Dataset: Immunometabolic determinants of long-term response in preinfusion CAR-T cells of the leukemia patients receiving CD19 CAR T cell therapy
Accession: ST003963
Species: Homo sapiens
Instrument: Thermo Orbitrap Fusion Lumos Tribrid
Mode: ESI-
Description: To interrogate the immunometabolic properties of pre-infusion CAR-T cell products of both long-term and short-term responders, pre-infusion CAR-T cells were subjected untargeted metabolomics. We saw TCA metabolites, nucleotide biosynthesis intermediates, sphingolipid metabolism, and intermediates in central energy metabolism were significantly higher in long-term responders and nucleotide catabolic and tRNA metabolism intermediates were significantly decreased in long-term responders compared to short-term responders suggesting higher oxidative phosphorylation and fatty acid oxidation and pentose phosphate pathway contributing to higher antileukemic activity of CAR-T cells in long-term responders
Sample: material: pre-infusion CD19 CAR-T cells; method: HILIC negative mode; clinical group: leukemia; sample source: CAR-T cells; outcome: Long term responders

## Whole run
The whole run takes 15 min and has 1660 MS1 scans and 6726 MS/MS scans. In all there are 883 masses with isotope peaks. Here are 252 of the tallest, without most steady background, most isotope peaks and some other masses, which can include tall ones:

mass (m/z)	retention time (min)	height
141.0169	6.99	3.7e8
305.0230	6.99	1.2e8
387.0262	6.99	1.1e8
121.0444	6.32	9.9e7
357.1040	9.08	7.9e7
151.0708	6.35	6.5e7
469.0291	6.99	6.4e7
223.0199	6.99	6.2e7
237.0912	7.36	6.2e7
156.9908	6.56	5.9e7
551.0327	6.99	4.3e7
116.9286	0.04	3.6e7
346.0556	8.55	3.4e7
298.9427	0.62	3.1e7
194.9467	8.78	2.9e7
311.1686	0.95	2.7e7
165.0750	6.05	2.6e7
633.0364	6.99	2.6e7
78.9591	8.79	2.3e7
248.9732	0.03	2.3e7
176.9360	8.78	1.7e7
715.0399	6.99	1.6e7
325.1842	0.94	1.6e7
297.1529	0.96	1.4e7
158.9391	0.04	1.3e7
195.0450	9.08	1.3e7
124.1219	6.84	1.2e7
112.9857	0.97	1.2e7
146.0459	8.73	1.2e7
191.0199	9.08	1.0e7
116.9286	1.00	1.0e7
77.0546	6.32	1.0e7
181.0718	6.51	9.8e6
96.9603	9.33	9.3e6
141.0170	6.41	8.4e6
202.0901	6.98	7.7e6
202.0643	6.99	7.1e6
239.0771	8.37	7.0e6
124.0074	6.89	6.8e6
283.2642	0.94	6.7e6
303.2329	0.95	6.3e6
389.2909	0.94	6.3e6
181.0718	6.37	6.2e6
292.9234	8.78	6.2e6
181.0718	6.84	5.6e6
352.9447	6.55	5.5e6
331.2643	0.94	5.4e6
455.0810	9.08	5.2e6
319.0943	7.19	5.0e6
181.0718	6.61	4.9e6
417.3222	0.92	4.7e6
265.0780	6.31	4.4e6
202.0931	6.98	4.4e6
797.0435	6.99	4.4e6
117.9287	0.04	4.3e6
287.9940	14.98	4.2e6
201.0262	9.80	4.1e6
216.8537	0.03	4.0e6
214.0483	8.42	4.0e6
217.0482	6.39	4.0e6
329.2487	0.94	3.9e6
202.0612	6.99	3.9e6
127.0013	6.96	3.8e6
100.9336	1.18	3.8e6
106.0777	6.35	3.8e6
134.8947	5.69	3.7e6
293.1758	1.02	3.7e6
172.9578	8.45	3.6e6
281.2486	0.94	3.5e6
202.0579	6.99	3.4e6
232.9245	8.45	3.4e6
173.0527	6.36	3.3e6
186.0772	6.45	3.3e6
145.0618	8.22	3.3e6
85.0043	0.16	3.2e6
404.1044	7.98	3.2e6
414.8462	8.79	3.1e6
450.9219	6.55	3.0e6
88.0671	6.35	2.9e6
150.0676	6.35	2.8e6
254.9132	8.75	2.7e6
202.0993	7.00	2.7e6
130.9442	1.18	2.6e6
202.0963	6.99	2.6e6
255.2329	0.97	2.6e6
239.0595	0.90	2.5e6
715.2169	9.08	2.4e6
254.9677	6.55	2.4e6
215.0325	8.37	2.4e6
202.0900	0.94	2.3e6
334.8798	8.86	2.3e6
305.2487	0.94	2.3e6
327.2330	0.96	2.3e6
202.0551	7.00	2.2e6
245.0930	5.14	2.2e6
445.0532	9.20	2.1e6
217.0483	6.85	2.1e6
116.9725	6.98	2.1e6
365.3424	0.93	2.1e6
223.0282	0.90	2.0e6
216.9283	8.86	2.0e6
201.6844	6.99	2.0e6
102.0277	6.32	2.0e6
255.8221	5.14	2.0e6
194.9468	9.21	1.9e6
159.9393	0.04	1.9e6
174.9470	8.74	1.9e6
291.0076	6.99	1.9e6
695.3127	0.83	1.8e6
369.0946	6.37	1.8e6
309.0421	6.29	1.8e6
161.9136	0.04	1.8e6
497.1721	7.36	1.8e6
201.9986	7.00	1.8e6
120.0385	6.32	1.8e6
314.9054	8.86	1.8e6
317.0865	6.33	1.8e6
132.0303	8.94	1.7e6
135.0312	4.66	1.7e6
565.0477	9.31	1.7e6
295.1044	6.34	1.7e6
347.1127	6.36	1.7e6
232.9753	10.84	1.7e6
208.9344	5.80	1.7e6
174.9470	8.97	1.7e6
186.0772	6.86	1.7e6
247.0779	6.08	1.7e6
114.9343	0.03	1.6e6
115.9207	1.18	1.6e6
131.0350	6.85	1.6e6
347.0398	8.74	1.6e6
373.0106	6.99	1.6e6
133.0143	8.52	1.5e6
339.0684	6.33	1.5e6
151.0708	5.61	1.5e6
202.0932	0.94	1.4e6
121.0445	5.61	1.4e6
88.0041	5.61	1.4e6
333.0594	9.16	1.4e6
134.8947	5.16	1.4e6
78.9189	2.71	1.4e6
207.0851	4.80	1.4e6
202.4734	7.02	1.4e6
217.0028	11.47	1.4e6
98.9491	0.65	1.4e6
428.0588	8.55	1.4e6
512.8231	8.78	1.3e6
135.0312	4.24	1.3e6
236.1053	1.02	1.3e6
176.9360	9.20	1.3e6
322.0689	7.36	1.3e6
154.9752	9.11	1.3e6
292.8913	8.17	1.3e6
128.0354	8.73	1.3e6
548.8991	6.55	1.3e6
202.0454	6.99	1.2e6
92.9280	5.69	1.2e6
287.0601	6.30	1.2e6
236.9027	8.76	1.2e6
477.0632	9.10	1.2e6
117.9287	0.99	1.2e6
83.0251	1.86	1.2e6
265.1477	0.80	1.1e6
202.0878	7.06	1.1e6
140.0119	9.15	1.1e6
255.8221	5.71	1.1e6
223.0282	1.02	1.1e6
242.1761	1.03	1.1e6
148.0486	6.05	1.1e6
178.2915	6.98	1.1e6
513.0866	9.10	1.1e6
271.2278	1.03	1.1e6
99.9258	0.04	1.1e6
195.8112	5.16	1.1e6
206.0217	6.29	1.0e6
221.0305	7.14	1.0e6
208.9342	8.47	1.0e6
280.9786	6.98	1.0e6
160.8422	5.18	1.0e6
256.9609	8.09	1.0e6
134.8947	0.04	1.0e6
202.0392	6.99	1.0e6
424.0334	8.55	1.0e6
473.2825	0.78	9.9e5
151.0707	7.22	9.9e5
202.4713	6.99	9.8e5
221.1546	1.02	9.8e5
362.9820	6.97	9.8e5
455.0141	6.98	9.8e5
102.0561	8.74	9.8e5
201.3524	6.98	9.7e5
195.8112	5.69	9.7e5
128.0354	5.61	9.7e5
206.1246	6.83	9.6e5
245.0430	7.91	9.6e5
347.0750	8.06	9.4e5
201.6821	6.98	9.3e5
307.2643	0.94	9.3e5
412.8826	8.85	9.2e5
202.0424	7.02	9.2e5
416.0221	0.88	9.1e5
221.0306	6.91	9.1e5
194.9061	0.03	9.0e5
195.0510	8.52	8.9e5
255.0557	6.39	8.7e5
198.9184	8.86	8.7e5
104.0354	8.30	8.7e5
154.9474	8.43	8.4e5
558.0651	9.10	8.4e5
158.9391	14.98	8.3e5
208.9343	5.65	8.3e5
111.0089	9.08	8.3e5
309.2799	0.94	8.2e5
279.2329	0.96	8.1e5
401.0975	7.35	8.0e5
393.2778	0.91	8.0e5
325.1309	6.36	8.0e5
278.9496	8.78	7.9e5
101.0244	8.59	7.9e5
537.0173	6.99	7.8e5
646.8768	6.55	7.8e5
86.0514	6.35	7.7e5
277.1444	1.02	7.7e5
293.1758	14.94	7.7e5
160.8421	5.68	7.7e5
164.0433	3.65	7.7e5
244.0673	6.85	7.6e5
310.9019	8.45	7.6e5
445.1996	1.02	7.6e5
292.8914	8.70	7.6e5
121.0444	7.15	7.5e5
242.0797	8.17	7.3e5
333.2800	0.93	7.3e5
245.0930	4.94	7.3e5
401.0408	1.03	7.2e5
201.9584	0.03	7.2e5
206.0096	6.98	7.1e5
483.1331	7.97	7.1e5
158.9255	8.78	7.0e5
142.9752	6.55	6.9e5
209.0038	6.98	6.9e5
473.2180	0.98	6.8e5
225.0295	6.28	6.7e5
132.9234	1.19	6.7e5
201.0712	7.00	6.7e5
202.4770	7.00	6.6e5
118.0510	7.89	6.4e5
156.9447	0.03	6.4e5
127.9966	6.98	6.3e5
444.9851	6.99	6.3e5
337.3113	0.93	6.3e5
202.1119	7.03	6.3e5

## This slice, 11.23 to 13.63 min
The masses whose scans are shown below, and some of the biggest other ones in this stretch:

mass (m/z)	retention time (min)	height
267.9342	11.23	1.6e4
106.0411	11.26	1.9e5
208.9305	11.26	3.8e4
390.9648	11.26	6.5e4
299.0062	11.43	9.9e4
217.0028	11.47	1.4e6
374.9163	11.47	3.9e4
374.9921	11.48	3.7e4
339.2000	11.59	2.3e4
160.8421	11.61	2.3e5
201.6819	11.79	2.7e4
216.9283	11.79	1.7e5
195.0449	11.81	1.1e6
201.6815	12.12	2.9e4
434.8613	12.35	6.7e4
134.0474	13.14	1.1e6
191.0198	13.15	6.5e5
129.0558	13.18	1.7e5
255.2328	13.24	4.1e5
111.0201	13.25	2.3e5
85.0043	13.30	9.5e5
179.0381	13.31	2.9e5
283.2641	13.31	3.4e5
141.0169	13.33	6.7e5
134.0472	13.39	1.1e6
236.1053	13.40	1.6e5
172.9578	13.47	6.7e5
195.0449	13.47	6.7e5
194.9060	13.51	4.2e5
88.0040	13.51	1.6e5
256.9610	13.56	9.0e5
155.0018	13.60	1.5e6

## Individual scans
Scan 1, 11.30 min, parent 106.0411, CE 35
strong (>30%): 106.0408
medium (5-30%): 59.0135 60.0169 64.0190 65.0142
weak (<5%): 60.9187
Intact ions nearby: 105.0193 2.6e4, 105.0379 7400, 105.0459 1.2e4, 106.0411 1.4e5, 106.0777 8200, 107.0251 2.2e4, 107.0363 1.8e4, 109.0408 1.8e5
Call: Ion formula C5H4N3-; adduct and structure open. May be an in-source fragment.

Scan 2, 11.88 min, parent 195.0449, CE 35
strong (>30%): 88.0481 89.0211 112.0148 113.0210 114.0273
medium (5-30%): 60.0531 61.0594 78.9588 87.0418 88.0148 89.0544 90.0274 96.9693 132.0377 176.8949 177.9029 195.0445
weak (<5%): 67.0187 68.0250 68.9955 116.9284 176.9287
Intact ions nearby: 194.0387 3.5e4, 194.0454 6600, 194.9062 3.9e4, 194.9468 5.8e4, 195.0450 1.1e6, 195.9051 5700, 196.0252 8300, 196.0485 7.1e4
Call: Ion formula probably C5H11N2O4S-. The call may need more than this one scan. Some main peaks are unassigned, so the spectrum may be mixed.

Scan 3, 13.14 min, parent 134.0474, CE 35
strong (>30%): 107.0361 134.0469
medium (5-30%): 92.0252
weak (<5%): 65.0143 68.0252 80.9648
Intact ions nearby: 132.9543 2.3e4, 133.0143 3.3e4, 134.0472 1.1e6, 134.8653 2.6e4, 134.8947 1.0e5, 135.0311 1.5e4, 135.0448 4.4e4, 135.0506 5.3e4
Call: [M-H]- of C5H5N5: Adenine, Nc1nc[nH]c2ncnc1-2.
Peaks:
- 65.0143: C3HN2- (C2H3N3 lost)
- 92.0252: C4H2N3- (CH2N2 lost)
- 107.0361: C4H3N4- (HCN lost)
- 134.0469: C5H4N5- (precursor)
Possible structures for C5H5N5 [M-H]- (probability):
- Adenine, Nc1nc[nH]c2ncnc1-2 0.95
- none of these 0.05

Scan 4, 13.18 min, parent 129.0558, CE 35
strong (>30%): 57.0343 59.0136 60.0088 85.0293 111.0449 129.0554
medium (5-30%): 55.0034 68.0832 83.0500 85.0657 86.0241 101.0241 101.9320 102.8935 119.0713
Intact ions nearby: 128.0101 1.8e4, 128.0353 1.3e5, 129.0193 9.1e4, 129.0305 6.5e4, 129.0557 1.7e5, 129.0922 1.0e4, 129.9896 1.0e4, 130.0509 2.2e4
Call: Ion formula C6H9O3-; adduct and structure open.
Peaks:
- 57.0343: C3H5O- (C3H4O2 lost)
- 59.0136: C2H3O2- (C4H6O lost)
- 83.0500: C5H7O- (CH2O2 lost)
- 85.0293: C4H5O2- (C2H4O lost)
- 85.0657: C5H9O- (CO2 lost)
- 101.0241: C4H5O3- (C2H4 lost)
- 111.0449: C6H7O2- (H2O lost)
- 129.0554: C6H9O3- (precursor)

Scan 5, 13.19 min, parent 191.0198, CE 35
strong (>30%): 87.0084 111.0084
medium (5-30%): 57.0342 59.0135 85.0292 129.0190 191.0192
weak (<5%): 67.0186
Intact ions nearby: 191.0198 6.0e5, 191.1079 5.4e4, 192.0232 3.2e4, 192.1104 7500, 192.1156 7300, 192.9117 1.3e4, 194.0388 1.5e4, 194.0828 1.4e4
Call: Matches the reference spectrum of Citric acid. Formula C6H8O7, ion [M-H]-, structure O=C(O)CC(O)(CC(=O)O)C(=O)O. No standard was run, so an isomer is possible.
Peaks:
- 57.0342: C3H5O-
- 59.0135: C2H3O2- acetate or sugar cross-ring ion
- 67.0186: C4H3O-
- 85.0292: C4H5O2-
- 87.0084: C3H3O3-
- 111.0084: C5H3O3- (CH4O4 lost)
- 129.0190: C5H5O4- (CH2O3 lost)
- 191.0192: C6H7O7- (precursor)

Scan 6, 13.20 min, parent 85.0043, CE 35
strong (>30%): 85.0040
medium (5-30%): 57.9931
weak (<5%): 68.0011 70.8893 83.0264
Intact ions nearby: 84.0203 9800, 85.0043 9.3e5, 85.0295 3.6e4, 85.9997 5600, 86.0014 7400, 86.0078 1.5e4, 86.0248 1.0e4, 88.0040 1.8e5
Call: C2HN2O2-; most likely C2H2N2O2 as [M-H]-. No structure assigned.
Peaks:
- 57.9931: CNO2- (HCN lost)
- 68.0011: C2N2O-•
- 85.0040: C2HN2O2- (precursor)
Possible structures for C2H2N2O2 [M-H]- (probability):
- 1-cyano-N-hydroxyformamide, N#CC(=O)NO 0.30
- Furoxan, [O-][n+]1ccno1 0.10
- none of these 0.60

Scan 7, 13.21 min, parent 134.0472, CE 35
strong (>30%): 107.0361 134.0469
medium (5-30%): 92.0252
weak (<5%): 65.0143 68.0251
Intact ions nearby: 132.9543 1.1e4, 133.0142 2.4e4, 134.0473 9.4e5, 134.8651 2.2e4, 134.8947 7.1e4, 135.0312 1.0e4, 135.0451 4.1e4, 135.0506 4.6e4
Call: [M-H]- of C5H5N5: Adenine, Nc1nc[nH]c2ncnc1-2.
Peaks:
- 65.0143: C3HN2- (C2H3N3 lost)
- 92.0252: C4H2N3- (CH2N2 lost)
- 107.0361: C4H3N4- (HCN lost)
- 134.0469: C5H4N5- (precursor)
Possible structures for C5H5N5 [M-H]- (probability):
- Adenine, Nc1nc[nH]c2ncnc1-2 0.95
- none of these 0.05

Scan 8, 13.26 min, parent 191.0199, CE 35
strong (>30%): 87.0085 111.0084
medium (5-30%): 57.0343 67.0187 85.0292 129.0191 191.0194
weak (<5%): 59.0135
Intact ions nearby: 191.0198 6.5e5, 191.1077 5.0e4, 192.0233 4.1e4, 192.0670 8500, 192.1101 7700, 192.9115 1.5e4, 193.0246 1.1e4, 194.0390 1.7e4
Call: Level 2: Citric acid | C6H8O7 | [M-H]- | O=C(O)CC(O)(CC(=O)O)C(=O)O.
Peaks:
- 57.0343: C3H5O-
- 59.0135: C2H3O2- acetate or sugar cross-ring ion
- 67.0187: C4H3O-
- 85.0292: C4H5O2-
- 87.0085: C3H3O3-
- 111.0084: C5H3O3- (CH4O4 lost)
- 129.0191: C5H5O4- (CH2O3 lost)
- 191.0194: C6H7O7- (precursor)

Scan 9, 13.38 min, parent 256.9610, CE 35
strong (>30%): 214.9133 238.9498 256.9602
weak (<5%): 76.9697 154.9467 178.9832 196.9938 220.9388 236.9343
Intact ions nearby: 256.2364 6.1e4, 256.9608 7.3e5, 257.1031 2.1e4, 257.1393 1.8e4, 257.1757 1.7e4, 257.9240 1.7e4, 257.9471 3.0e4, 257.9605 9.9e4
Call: Reads as inorganic or metal-containing ion.

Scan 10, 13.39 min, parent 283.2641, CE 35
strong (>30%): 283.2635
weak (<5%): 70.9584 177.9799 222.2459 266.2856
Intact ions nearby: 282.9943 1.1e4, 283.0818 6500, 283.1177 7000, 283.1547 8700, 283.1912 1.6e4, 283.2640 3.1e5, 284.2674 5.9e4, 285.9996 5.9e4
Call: Ion formula probably C18H35O2-.

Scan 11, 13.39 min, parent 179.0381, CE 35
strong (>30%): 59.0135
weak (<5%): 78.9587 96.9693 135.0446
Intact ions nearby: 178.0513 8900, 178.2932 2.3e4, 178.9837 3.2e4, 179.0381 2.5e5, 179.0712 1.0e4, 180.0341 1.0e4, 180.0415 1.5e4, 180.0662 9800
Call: Ion formula probably C6H11O4S-.
Peaks:
- 59.0135: C2H3O2-

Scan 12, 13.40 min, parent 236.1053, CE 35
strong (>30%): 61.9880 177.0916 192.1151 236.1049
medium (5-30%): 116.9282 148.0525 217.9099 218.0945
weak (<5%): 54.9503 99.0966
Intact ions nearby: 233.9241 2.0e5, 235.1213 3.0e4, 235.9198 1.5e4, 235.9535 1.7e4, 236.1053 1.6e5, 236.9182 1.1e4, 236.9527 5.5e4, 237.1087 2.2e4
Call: Losses from the precursor: H2O to 218.0945, CO2 to 192.1151. Formula: undetermined. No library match.

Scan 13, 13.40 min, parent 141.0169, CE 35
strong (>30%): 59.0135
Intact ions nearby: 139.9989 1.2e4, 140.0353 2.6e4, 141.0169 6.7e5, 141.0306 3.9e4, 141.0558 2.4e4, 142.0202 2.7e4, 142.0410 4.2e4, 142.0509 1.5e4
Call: C4H6NaO4-; most likely C4H8O4 as [M+Na-2H]-. No structure assigned. Another ion of the same compound would help confirm this.
Peaks:
- 59.0135: C2H3O2- (C2H3NaO2 lost)

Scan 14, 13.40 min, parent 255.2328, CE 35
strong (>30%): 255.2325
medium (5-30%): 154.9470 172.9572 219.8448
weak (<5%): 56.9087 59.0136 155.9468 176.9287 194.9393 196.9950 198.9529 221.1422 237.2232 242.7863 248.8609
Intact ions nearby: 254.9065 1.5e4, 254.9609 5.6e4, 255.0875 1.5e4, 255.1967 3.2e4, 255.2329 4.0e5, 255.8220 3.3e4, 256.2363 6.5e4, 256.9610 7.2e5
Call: Ion formula C16H31O2-; adduct and structure open.

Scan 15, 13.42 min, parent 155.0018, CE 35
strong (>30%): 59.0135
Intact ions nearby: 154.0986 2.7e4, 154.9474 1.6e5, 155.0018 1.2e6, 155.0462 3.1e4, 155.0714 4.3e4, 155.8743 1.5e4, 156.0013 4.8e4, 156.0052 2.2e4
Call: Ion formula probably C3H7O5S-. The call may need more than this one scan.
Peaks:
- 59.0135: C2H3O2- (CH4O3S lost)
Possible structures for C3H8O5S [M-H]- (probability):
- LLQ, O=S(=O)(O)CC(O)CO 0.45
- 2,2-dihydroxypropane-1-sulfonic acid, CC(O)(O)CS(=O)(=O)O 0.03
- none of these 0.52

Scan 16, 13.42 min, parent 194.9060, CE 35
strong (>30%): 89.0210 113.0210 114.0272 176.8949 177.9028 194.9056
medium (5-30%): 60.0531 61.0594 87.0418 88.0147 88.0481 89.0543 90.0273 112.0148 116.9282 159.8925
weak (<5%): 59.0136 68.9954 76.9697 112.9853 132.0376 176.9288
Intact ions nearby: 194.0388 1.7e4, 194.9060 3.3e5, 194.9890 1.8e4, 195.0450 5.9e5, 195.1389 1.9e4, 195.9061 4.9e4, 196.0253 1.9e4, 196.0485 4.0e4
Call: Reads as metal adduct ion. The spectrum may be mixed.

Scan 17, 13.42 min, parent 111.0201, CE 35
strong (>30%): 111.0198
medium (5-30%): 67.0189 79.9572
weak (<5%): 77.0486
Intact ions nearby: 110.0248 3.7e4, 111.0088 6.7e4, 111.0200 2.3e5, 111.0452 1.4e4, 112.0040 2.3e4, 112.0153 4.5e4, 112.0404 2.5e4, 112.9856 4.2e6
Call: Ion formula C4H3N2O2-; adduct and structure open. A better scan would help confirm this.

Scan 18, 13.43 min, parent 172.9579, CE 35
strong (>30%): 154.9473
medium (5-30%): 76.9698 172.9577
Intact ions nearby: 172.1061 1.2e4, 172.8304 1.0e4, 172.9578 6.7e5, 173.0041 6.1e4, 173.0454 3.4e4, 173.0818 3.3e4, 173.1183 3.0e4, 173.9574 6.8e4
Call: Reads as inorganic or metal-containing ion.

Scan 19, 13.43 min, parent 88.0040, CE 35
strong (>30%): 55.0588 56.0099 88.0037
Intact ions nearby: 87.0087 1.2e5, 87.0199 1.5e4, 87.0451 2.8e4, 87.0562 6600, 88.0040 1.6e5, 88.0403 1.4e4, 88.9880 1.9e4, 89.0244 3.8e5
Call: Ion formula probably C2H2NO3-. A better scan would help confirm this.

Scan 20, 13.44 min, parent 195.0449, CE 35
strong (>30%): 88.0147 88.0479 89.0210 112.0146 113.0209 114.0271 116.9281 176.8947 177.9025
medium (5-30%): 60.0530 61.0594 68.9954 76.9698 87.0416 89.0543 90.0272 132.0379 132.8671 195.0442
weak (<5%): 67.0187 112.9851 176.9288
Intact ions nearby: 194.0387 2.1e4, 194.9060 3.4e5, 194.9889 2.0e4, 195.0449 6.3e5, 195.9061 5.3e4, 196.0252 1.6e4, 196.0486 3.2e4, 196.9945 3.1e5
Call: Ion formula probably C5H11N2O4S-. The call may need more than this one scan. Some main peaks are unassigned, so the spectrum may be mixed.

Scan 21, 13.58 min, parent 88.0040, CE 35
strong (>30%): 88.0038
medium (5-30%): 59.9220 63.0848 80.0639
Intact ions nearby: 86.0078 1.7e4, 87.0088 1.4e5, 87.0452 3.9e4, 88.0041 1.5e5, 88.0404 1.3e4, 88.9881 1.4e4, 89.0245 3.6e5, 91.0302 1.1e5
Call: Ion formula probably C2H2NO3-.

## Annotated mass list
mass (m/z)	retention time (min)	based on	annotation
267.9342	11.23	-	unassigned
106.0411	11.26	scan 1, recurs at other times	probably C5H4N3- (perhaps background, or a peak's tail)
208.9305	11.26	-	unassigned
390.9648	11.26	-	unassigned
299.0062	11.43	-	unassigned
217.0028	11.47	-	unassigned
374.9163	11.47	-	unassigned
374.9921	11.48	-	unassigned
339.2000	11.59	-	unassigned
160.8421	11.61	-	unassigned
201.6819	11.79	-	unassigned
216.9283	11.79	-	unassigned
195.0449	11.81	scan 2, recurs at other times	tentatively C5H11N2O4S- (the spectrum may be mixed) (perhaps background, or a peak's tail)
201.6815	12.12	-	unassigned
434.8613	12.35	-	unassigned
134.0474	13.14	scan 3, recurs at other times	Adenine, C5H5N5 [M-H]- (perhaps background, or a peak's tail)
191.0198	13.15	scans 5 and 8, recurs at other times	putatively Citric acid, C6H8O7 [M-H]- (perhaps background, or a peak's tail)
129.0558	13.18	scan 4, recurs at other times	C6H9O3- (perhaps background, or a peak's tail)
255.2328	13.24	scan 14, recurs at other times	probably C16H31O2- (perhaps background, or a peak's tail)
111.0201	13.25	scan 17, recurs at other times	probably C4H3N2O2- (perhaps background, or a peak's tail)
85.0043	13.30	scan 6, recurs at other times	probably C2H2N2O2 [M-H]- (perhaps background, or a peak's tail)
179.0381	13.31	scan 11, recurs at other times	tentatively C6H11O4S- (perhaps background, or a peak's tail)
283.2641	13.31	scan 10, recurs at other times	tentatively C18H35O2- (perhaps background, or a peak's tail)
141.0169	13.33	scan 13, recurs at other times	probably C4H8O4 [M+Na-2H]- (perhaps background, or a peak's tail)
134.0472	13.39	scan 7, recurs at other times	Adenine, C5H5N5 [M-H]- (perhaps background, or a peak's tail)
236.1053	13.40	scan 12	unassigned
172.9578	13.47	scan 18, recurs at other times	probably an inorganic or metal-containing ion (perhaps background, or a peak's tail)
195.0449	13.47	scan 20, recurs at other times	tentatively C5H11N2O4S- (the spectrum may be mixed) (perhaps background, or a peak's tail)
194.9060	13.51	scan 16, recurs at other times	probably a metal adduct ion (perhaps background, or a peak's tail)
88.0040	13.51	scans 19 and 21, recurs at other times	tentatively C2H2NO3- (perhaps background, or a peak's tail)
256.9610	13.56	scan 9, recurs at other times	probably an inorganic or metal-containing ion (perhaps background, or a peak's tail)
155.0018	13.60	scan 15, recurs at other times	tentatively C3H7O5S- (perhaps background, or a peak's tail)